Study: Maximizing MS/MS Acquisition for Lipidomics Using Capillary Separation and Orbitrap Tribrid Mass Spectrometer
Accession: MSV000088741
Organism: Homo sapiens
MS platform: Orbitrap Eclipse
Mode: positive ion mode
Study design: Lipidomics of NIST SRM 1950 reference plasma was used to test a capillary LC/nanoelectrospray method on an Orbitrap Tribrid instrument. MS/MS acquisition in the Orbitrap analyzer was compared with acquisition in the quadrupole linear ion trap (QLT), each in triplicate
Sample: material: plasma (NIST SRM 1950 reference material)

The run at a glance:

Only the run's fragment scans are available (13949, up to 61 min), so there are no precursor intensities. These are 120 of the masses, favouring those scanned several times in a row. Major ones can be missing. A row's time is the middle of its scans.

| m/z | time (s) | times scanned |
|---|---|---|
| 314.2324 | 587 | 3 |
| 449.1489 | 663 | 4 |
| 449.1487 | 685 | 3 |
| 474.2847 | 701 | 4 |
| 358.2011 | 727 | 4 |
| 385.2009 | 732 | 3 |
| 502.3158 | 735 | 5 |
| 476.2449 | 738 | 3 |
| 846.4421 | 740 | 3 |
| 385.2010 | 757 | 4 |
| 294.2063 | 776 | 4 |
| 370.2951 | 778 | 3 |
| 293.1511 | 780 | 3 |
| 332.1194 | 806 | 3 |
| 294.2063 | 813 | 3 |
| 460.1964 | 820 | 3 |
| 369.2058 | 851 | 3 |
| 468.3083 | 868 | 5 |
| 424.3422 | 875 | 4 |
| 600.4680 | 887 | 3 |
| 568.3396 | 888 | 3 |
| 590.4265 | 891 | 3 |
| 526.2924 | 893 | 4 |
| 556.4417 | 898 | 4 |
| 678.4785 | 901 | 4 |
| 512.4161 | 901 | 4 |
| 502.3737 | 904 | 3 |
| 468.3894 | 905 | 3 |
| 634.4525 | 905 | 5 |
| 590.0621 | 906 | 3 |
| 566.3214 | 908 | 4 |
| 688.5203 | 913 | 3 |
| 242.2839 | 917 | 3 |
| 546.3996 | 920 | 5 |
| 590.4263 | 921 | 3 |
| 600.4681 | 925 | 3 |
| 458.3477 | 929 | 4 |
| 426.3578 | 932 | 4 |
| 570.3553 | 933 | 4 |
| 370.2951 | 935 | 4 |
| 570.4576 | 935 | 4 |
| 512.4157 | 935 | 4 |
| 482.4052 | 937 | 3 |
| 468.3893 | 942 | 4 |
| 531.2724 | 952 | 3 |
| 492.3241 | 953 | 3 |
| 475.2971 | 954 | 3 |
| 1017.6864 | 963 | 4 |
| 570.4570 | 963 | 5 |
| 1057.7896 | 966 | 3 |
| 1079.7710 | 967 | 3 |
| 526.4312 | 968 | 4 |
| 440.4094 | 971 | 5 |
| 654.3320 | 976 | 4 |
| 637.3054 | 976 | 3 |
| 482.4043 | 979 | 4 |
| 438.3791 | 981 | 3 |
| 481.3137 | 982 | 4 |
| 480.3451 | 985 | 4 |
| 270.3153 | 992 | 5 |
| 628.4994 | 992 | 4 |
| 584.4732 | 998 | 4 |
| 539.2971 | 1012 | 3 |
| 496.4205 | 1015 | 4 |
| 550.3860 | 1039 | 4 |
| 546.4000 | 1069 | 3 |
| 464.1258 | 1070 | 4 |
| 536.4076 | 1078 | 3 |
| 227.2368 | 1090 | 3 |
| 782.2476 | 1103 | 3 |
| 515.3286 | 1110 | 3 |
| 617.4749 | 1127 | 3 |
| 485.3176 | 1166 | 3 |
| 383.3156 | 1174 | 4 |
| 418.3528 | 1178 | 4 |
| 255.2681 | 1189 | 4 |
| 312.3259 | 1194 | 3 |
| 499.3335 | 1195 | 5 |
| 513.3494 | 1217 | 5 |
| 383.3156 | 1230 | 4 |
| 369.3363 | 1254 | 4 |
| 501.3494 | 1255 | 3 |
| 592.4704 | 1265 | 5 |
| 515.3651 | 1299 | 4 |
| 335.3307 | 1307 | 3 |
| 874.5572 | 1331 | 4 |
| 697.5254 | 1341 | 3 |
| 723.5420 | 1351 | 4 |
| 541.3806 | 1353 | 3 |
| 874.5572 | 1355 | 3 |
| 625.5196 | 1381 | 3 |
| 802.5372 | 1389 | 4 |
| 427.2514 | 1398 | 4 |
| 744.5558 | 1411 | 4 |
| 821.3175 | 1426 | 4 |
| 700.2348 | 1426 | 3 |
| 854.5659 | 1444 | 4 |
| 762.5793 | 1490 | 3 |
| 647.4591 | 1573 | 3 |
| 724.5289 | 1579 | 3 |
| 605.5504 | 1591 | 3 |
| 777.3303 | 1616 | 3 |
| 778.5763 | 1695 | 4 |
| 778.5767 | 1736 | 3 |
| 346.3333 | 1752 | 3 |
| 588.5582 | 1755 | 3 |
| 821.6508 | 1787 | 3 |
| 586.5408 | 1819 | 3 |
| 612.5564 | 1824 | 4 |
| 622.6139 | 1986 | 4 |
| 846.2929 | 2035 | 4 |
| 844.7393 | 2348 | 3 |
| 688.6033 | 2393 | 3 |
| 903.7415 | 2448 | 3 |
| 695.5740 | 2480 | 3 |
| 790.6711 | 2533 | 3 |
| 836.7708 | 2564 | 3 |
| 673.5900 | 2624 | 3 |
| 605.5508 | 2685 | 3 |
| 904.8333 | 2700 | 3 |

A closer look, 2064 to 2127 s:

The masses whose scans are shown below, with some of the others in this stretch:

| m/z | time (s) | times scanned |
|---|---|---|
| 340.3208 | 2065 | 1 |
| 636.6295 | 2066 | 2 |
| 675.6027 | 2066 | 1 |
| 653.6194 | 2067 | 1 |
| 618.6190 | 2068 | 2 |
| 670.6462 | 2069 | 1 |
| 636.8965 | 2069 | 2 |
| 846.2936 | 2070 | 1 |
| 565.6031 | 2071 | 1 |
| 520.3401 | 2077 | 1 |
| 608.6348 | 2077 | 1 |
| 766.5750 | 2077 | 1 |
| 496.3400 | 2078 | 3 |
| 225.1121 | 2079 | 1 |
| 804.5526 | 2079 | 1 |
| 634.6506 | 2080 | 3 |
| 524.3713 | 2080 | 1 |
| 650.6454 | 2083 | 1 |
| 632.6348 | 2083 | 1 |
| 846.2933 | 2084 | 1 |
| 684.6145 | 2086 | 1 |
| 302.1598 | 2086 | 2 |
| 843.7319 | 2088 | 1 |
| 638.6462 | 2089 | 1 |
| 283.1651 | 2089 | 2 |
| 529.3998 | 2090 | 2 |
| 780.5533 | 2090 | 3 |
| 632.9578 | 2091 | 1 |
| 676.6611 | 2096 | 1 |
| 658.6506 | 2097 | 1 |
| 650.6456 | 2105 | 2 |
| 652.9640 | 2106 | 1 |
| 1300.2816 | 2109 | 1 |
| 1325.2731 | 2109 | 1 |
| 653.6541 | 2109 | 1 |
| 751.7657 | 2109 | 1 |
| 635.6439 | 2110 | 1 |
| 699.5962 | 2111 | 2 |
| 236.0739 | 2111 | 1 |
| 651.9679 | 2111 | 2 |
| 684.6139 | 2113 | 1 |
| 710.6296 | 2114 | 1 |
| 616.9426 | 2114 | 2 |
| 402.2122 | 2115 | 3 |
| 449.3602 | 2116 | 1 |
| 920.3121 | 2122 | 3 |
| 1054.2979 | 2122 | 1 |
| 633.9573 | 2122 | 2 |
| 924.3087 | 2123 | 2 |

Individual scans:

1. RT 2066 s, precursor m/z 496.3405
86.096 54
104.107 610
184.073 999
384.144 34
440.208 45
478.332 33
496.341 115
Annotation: Lipid: LPC 16:0 (C24H50NO7P, [M+H]+).
Peak formulas, by exact mass: 86.096: C5H12N+; 104.107: C5H14NO+; 184.073: C5H15NO4P+; 496.341: C24H51NO7P+ precursor

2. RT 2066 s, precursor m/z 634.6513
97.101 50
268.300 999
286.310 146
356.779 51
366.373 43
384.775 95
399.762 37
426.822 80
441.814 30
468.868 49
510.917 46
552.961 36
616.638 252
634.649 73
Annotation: Likely formula C42H83NO2 ([M+H]+, ion C42H84NO2+). (p = 0.95).
Peak formulas, by exact mass: 97.101: C7H13+; 268.300: C18H38N+; 286.310: C18H40NO+; 366.373: C24H48NO+; 616.638: C42H82NO+ loss of H2O; 634.649: C42H84NO2+ precursor

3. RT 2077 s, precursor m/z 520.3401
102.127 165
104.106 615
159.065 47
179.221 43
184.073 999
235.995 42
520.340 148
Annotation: Level 3: LPC 18:2 | C26H50NO7P | [M+H]+.
Peak formulas, by exact mass: 102.127: C6H16N+; 104.106: C5H14NO+; 159.065: C7H11O4+; 184.073: C5H15NO4P+; 520.340: C26H51NO7P+ precursor

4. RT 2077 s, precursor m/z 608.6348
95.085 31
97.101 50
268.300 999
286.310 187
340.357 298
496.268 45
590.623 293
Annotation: Likely formula C40H81NO2 ([M+H]+, ion C40H82NO2+). (p = 0.97). Class: Fatty Acyls.
Peak formulas, by exact mass: 97.101: C7H13+; 268.300: C18H38N+; 286.310: C18H40NO+; 340.357: C22H46NO+; 590.623: C40H80NO+ loss of H2O

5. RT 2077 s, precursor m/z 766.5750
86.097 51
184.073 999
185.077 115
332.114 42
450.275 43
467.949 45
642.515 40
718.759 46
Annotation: Lipid: PC O-36:5 (C44H80NO7P, [M+H]+).
Peak formulas, by exact mass: 86.097: C5H12N+; 184.073: C5H15NO4P+; 450.275: C25H41NO4P+

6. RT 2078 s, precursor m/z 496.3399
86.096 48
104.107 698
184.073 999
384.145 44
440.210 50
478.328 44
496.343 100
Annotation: Level 3: LPC 16:0 | C24H50NO7P | [M+H]+.
Peak formulas, by exact mass: 86.096: C5H12N+; 104.107: C5H14NO+; 184.073: C5H15NO4P+; 478.328: C24H49NO6P+ loss of H2O; 496.343: C24H51NO7P+ precursor

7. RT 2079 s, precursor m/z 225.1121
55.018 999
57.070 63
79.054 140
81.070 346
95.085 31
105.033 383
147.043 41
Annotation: Composition C12H17O4+; not identified further. (p = 0.99).
Peak formulas, by exact mass: 55.018: C3H3O+ loss of C9H14O3; 57.070: C4H9+ loss of C8H8O4; 79.054: C6H7+ loss of C6H10O4; 81.070: C6H9+ loss of C6H8O4; 105.033: C7H5O+ loss of C5H12O3; 147.043: C9H7O2+

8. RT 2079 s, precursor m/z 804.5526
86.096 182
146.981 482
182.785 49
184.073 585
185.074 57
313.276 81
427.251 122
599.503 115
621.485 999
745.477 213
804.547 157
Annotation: Likely formula C44H80NO8P ([M+Na]+, ion C44H80NNaO8P+). (p = 0.92). Class: Glycerophospholipids.
Peak formulas, by exact mass: 86.096: C5H12N+; 146.981: C2H5NaO4P+; 599.503: C39H67O4+; 745.477: C41H71NaO8P+ loss of C3H9N; 804.547: C44H80NNaO8P+ precursor

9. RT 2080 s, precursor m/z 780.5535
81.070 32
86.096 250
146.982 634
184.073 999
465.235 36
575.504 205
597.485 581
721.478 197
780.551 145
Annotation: Composition C42H80NNaO8P+; not identified further. (p = 0.99). Class: Glycerophospholipids.
Peak formulas, by exact mass: 86.096: C5H12N+; 146.982: C2H5NaO4P+; 721.478: C39H71NaO8P+ loss of C3H9N; 780.551: C42H80NNaO8P+ precursor

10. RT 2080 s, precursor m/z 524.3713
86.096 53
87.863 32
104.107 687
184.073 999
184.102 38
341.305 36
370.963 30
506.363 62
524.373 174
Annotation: [M+H]+ of LPC 18:0, C26H54NO7P (rule-based lipid annotation).
Peak formulas, by exact mass: 86.096: C5H12N+; 104.107: C5H14NO+; 184.073: C5H15NO4P+; 524.373: C26H55NO7P+ precursor

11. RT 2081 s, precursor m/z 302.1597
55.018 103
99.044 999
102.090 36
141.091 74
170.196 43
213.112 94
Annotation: Likely formula C14H20O6 ([M+NH4]+, ion C14H24NO6+). (p = 0.97).
Peak formulas, by exact mass: 55.018: C3H3O+; 99.044: C5H7O2+; 141.091: C8H13O2+ loss of C6H11NO4; 213.112: C11H17O4+ loss of C3H7NO2

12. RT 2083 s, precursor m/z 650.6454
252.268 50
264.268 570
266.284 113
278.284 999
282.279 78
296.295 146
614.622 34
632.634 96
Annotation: Cer 42:1;O2, C42H83NO3, [M+H]+; ceramide by its class-specific fragments. Only the total of carbons and double bonds is known.
Peak formulas, by exact mass: 252.268: C17H34N+; 264.268: C18H34N+; 266.284: C18H36N+; 278.284: C19H36N+; 282.279: C18H36NO+; 296.295: C19H38NO+; 632.634: C42H82NO2+ loss of H2O

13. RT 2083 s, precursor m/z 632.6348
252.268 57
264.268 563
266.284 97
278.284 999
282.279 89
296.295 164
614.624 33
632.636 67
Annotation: ceramide; Cer 42:1;O2; C42H83NO3; [M+H-H2O]+. Sum composition; the individual chains are not resolved.
Peak formulas, by exact mass: 252.268: C17H34N+; 264.268: C18H34N+; 266.284: C18H36N+; 278.284: C19H36N+; 282.279: C18H36NO+; 296.295: C19H38NO+; 632.636: C42H82NO2+ precursor

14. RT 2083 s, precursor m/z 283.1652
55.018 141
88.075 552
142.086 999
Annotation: Ion formula probably C14H23N2O4+. (p = 0.74).
Peak formulas, by exact mass: 55.018: C3H3O+; 88.075: C4H10NO+ loss of C10H13NO3; 142.086: C7H12NO2+ loss of C7H11NO2

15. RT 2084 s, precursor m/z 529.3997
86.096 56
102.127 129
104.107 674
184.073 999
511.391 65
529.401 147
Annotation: Precursor ion composition C32H53N2O4+; no structure assigned.
Peak formulas, by exact mass: 86.096: C5H12N+; 102.127: C6H16N+; 104.107: C5H14NO+; 529.401: C32H53N2O4+ precursor

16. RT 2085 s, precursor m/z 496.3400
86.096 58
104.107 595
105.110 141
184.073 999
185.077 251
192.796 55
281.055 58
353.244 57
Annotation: Fragments are those of a lysophosphatidylcholine. Mass fits LPC 16:0, C24H50NO7P, as [M+H]+.
Peak formulas, by exact mass: 86.096: C5H12N+; 104.107: C5H14NO+; 184.073: C5H15NO4P+; 353.244: C17H38O5P+ loss of C7H13NO2

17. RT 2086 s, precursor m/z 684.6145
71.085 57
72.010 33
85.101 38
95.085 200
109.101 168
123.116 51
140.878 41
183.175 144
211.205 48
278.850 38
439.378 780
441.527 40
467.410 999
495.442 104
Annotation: triacylglycerol; TG 38:0; C41H78O6; [M+NH4]+.
Peak formulas, by exact mass: 71.085: C5H11+; 95.085: C7H11+; 109.101: C8H13+; 123.116: C9H15+; 183.175: C12H23O+; 211.205: C14H27O+; 439.378: C27H51O4+; 467.410: C29H55O4+

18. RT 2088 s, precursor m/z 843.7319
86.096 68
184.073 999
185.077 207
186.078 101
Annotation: SM 44:1;O2, C49H99N2O6P, [M+H]+; sphingomyelin by its class-specific fragments.
Peak formulas, by exact mass: 86.096: C5H12N+; 184.073: C5H15NO4P+

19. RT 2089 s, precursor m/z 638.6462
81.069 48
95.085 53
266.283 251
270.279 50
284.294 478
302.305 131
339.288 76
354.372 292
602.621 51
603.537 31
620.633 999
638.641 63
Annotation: Probably Cer 41:0;O2, C41H83NO3, as [M+H]+. (p = 0.81).
Peak formulas, by exact mass: 81.069: C6H9+; 95.085: C7H11+; 266.283: C18H36N+; 270.279: C17H36NO+; 284.294: C18H38NO+; 302.305: C18H40NO2+; 339.288: C21H39O3+; 354.372: C23H48NO+; 602.621: C41H80NO+ loss of 2 H2O; 620.633: C41H82NO2+ loss of H2O; 638.641: C41H84NO3+ precursor

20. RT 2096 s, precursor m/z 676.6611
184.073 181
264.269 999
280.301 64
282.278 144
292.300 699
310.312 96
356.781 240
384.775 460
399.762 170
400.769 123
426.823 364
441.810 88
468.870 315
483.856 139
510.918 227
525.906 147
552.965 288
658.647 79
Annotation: Cer 44:2;O2, C44H85NO3, [M+H]+; ceramide by its class-specific fragments.
Peak formulas, by exact mass: 264.269: C18H34N+; 282.278: C18H36NO+; 292.300: C20H38N+; 658.647: C44H84NO2+ loss of H2O

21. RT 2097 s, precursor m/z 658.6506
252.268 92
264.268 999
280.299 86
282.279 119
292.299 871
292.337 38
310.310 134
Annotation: Elutes with scan 20, and the two masses fit one molecule, C44H85NO3, as [M+H]+ there and [M+H-H2O]+ here. ceramide; Cer 44:2;O2; C44H85NO3; [M+H-H2O]+. Only the total of carbons and double bonds is known.
Peak formulas, by exact mass: 252.268: C17H34N+; 264.268: C18H34N+; 280.299: C19H38N+; 282.279: C18H36NO+; 292.299: C20H38N+; 310.310: C20H40NO+

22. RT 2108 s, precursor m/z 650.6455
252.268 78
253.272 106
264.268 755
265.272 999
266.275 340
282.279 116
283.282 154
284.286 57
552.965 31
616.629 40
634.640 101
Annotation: Fragments are those of a ceramide. Mass fits Cer 18:1;O2/24:0, C42H83NO3, as [M+H]+.
Peak formulas, by exact mass: 252.268: C17H34N+; 264.268: C18H34N+; 282.279: C18H36NO+

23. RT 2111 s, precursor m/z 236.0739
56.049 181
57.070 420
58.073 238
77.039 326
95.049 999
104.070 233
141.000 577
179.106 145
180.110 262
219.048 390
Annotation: Composition C12H14NO2S+; not identified further. (p = 1.00). Class: Benzene and substituted derivatives.
Peak formulas, by exact mass: 57.070: C4H9+ loss of C8H5NO2S; 77.039: C6H5+ loss of C6H9NO2S; 95.049: C6H7O+ loss of C6H7NOS; 141.000: C6H5O2S+ loss of C6H9N

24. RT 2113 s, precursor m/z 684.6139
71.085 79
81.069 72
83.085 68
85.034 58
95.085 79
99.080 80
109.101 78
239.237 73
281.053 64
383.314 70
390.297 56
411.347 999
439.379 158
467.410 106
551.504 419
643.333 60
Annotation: Composition C41H82NO6+; not identified further. (p = 1.00). Class: Glycerolipids.
Peak formulas, by exact mass: 71.085: C5H11+; 81.069: C6H9+; 83.085: C6H11+; 95.085: C7H11+; 99.080: C6H11O+; 109.101: C8H13+; 239.237: C16H31O+; 383.314: C23H43O4+; 411.347: C25H47O4+; 467.410: C29H55O4+

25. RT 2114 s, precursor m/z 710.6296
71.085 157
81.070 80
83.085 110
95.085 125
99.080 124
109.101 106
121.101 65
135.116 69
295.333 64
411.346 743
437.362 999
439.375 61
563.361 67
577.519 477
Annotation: Lipid: TG 40:1 (C43H80O6, [M+NH4]+).
Peak formulas, by exact mass: 71.085: C5H11+; 81.070: C6H9+; 83.085: C6H11+; 95.085: C7H11+; 99.080: C6H11O+; 109.101: C8H13+; 121.101: C9H13+; 135.116: C10H15+; 411.346: C25H47O4+; 437.362: C27H49O4+; 577.519: C37H69O4+ loss of C6H15NO2

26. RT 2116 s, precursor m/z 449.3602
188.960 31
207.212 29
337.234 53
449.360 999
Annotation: Ion formula probably C26H50NaO4+.

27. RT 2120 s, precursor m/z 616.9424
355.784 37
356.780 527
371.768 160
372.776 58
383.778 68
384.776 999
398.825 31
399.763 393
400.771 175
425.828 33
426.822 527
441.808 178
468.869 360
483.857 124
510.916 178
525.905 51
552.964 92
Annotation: Likely inorganic or metal-containing ion. (p = 0.80)

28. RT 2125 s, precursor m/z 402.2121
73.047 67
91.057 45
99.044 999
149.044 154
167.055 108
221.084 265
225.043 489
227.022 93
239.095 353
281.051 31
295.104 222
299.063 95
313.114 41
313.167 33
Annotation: Likely siloxane background ion. (p = 0.95)

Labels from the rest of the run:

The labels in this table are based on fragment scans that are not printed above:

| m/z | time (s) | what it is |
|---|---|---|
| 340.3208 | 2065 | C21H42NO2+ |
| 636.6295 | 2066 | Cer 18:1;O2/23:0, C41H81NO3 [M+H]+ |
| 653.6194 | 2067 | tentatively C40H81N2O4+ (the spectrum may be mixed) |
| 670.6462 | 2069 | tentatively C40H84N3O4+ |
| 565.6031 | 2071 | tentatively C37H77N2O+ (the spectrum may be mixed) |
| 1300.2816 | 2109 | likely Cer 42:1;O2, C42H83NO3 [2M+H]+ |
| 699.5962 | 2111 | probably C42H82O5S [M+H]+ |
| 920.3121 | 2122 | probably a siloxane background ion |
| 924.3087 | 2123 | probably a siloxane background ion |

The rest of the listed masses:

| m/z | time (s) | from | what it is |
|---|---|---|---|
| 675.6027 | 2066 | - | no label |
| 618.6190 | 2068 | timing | probably [M+H-H2O]+ of the molecule that gives 636.6295 (Cer 18:1;O2/23:0) |
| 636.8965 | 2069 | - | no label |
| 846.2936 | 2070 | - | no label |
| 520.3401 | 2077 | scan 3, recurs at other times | LPC 18:2, C26H50NO7P [M+H]+ (perhaps background, or a peak's tail) |
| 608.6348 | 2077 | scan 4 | probably C40H81NO2 [M+H]+ |
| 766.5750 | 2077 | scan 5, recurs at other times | PC O-36:5, C44H80NO7P [M+H]+ (perhaps background, or a peak's tail) |
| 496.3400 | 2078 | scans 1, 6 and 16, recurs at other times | LPC 16:0, C24H50NO7P [M+H]+ (perhaps background, or a peak's tail) |
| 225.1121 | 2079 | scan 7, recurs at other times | C12H17O4+ (perhaps background, or a peak's tail) |
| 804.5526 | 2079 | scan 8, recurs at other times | probably C44H80NO8P [M+Na]+ (perhaps background, or a peak's tail) |
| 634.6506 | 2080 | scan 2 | probably C42H83NO2 [M+H]+ |
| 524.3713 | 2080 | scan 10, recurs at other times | LPC 18:0, C26H54NO7P [M+H]+ (perhaps background, or a peak's tail) |
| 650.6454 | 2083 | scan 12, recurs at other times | Cer 42:1;O2, C42H83NO3 [M+H]+ (perhaps background, or a peak's tail) |
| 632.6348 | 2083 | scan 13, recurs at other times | Cer 42:1;O2, C42H83NO3 [M+H-H2O]+ (perhaps background, or a peak's tail) |
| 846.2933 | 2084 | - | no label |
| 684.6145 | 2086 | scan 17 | TG 38:0, C41H78O6 [M+NH4]+ |
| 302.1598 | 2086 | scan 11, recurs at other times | probably C14H20O6 [M+NH4]+ (perhaps background, or a peak's tail) |
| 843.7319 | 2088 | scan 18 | SM 44:1;O2, C49H99N2O6P [M+H]+ |
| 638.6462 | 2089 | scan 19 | likely Cer 41:0;O2, C41H83NO3 [M+H]+ |
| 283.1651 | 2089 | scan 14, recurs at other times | tentatively C14H23N2O4+ (perhaps background, or a peak's tail) |
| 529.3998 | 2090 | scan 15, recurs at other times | C32H53N2O4+ (perhaps background, or a peak's tail) |
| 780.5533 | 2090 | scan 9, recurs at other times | C42H80NNaO8P+ (perhaps background, or a peak's tail) |
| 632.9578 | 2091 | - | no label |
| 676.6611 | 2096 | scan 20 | Cer 44:2;O2, C44H85NO3 [M+H]+ |
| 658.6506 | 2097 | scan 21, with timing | probably [M+H-H2O]+ of the molecule that gives 676.6611 (Cer 44:2;O2) |
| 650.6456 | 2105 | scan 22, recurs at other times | Cer 18:1;O2/24:0, C42H83NO3 [M+H]+ (perhaps background, or a peak's tail) |
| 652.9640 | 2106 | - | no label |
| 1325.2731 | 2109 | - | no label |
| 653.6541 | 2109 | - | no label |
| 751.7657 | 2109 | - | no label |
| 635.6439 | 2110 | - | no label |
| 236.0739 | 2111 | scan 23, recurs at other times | C12H14NO2S+ (perhaps background, or a peak's tail) |
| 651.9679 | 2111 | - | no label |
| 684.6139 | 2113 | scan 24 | C41H82NO6+ |
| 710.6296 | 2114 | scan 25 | TG 40:1, C43H80O6 [M+NH4]+ |
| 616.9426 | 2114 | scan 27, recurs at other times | probably an inorganic or metal-containing ion (perhaps background, or a peak's tail) |
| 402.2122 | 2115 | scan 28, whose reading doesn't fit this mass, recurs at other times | no label (perhaps background, or a peak's tail) |
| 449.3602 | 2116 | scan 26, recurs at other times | tentatively C26H50NaO4+ (perhaps background, or a peak's tail) |
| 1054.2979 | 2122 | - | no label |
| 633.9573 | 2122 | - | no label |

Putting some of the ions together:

- At 2066 s, 2 masses probably come from one molecule, Cer 18:1;O2/23:0 (C41H81NO3): 636.6295 [M+H]+ and 618.6190 [M+H-H2O]+.
- At 2096 s, 2 masses probably come from one molecule, Cer 44:2;O2 (C44H85NO3): 676.6611 [M+H]+ and 658.6506 [M+H-H2O]+.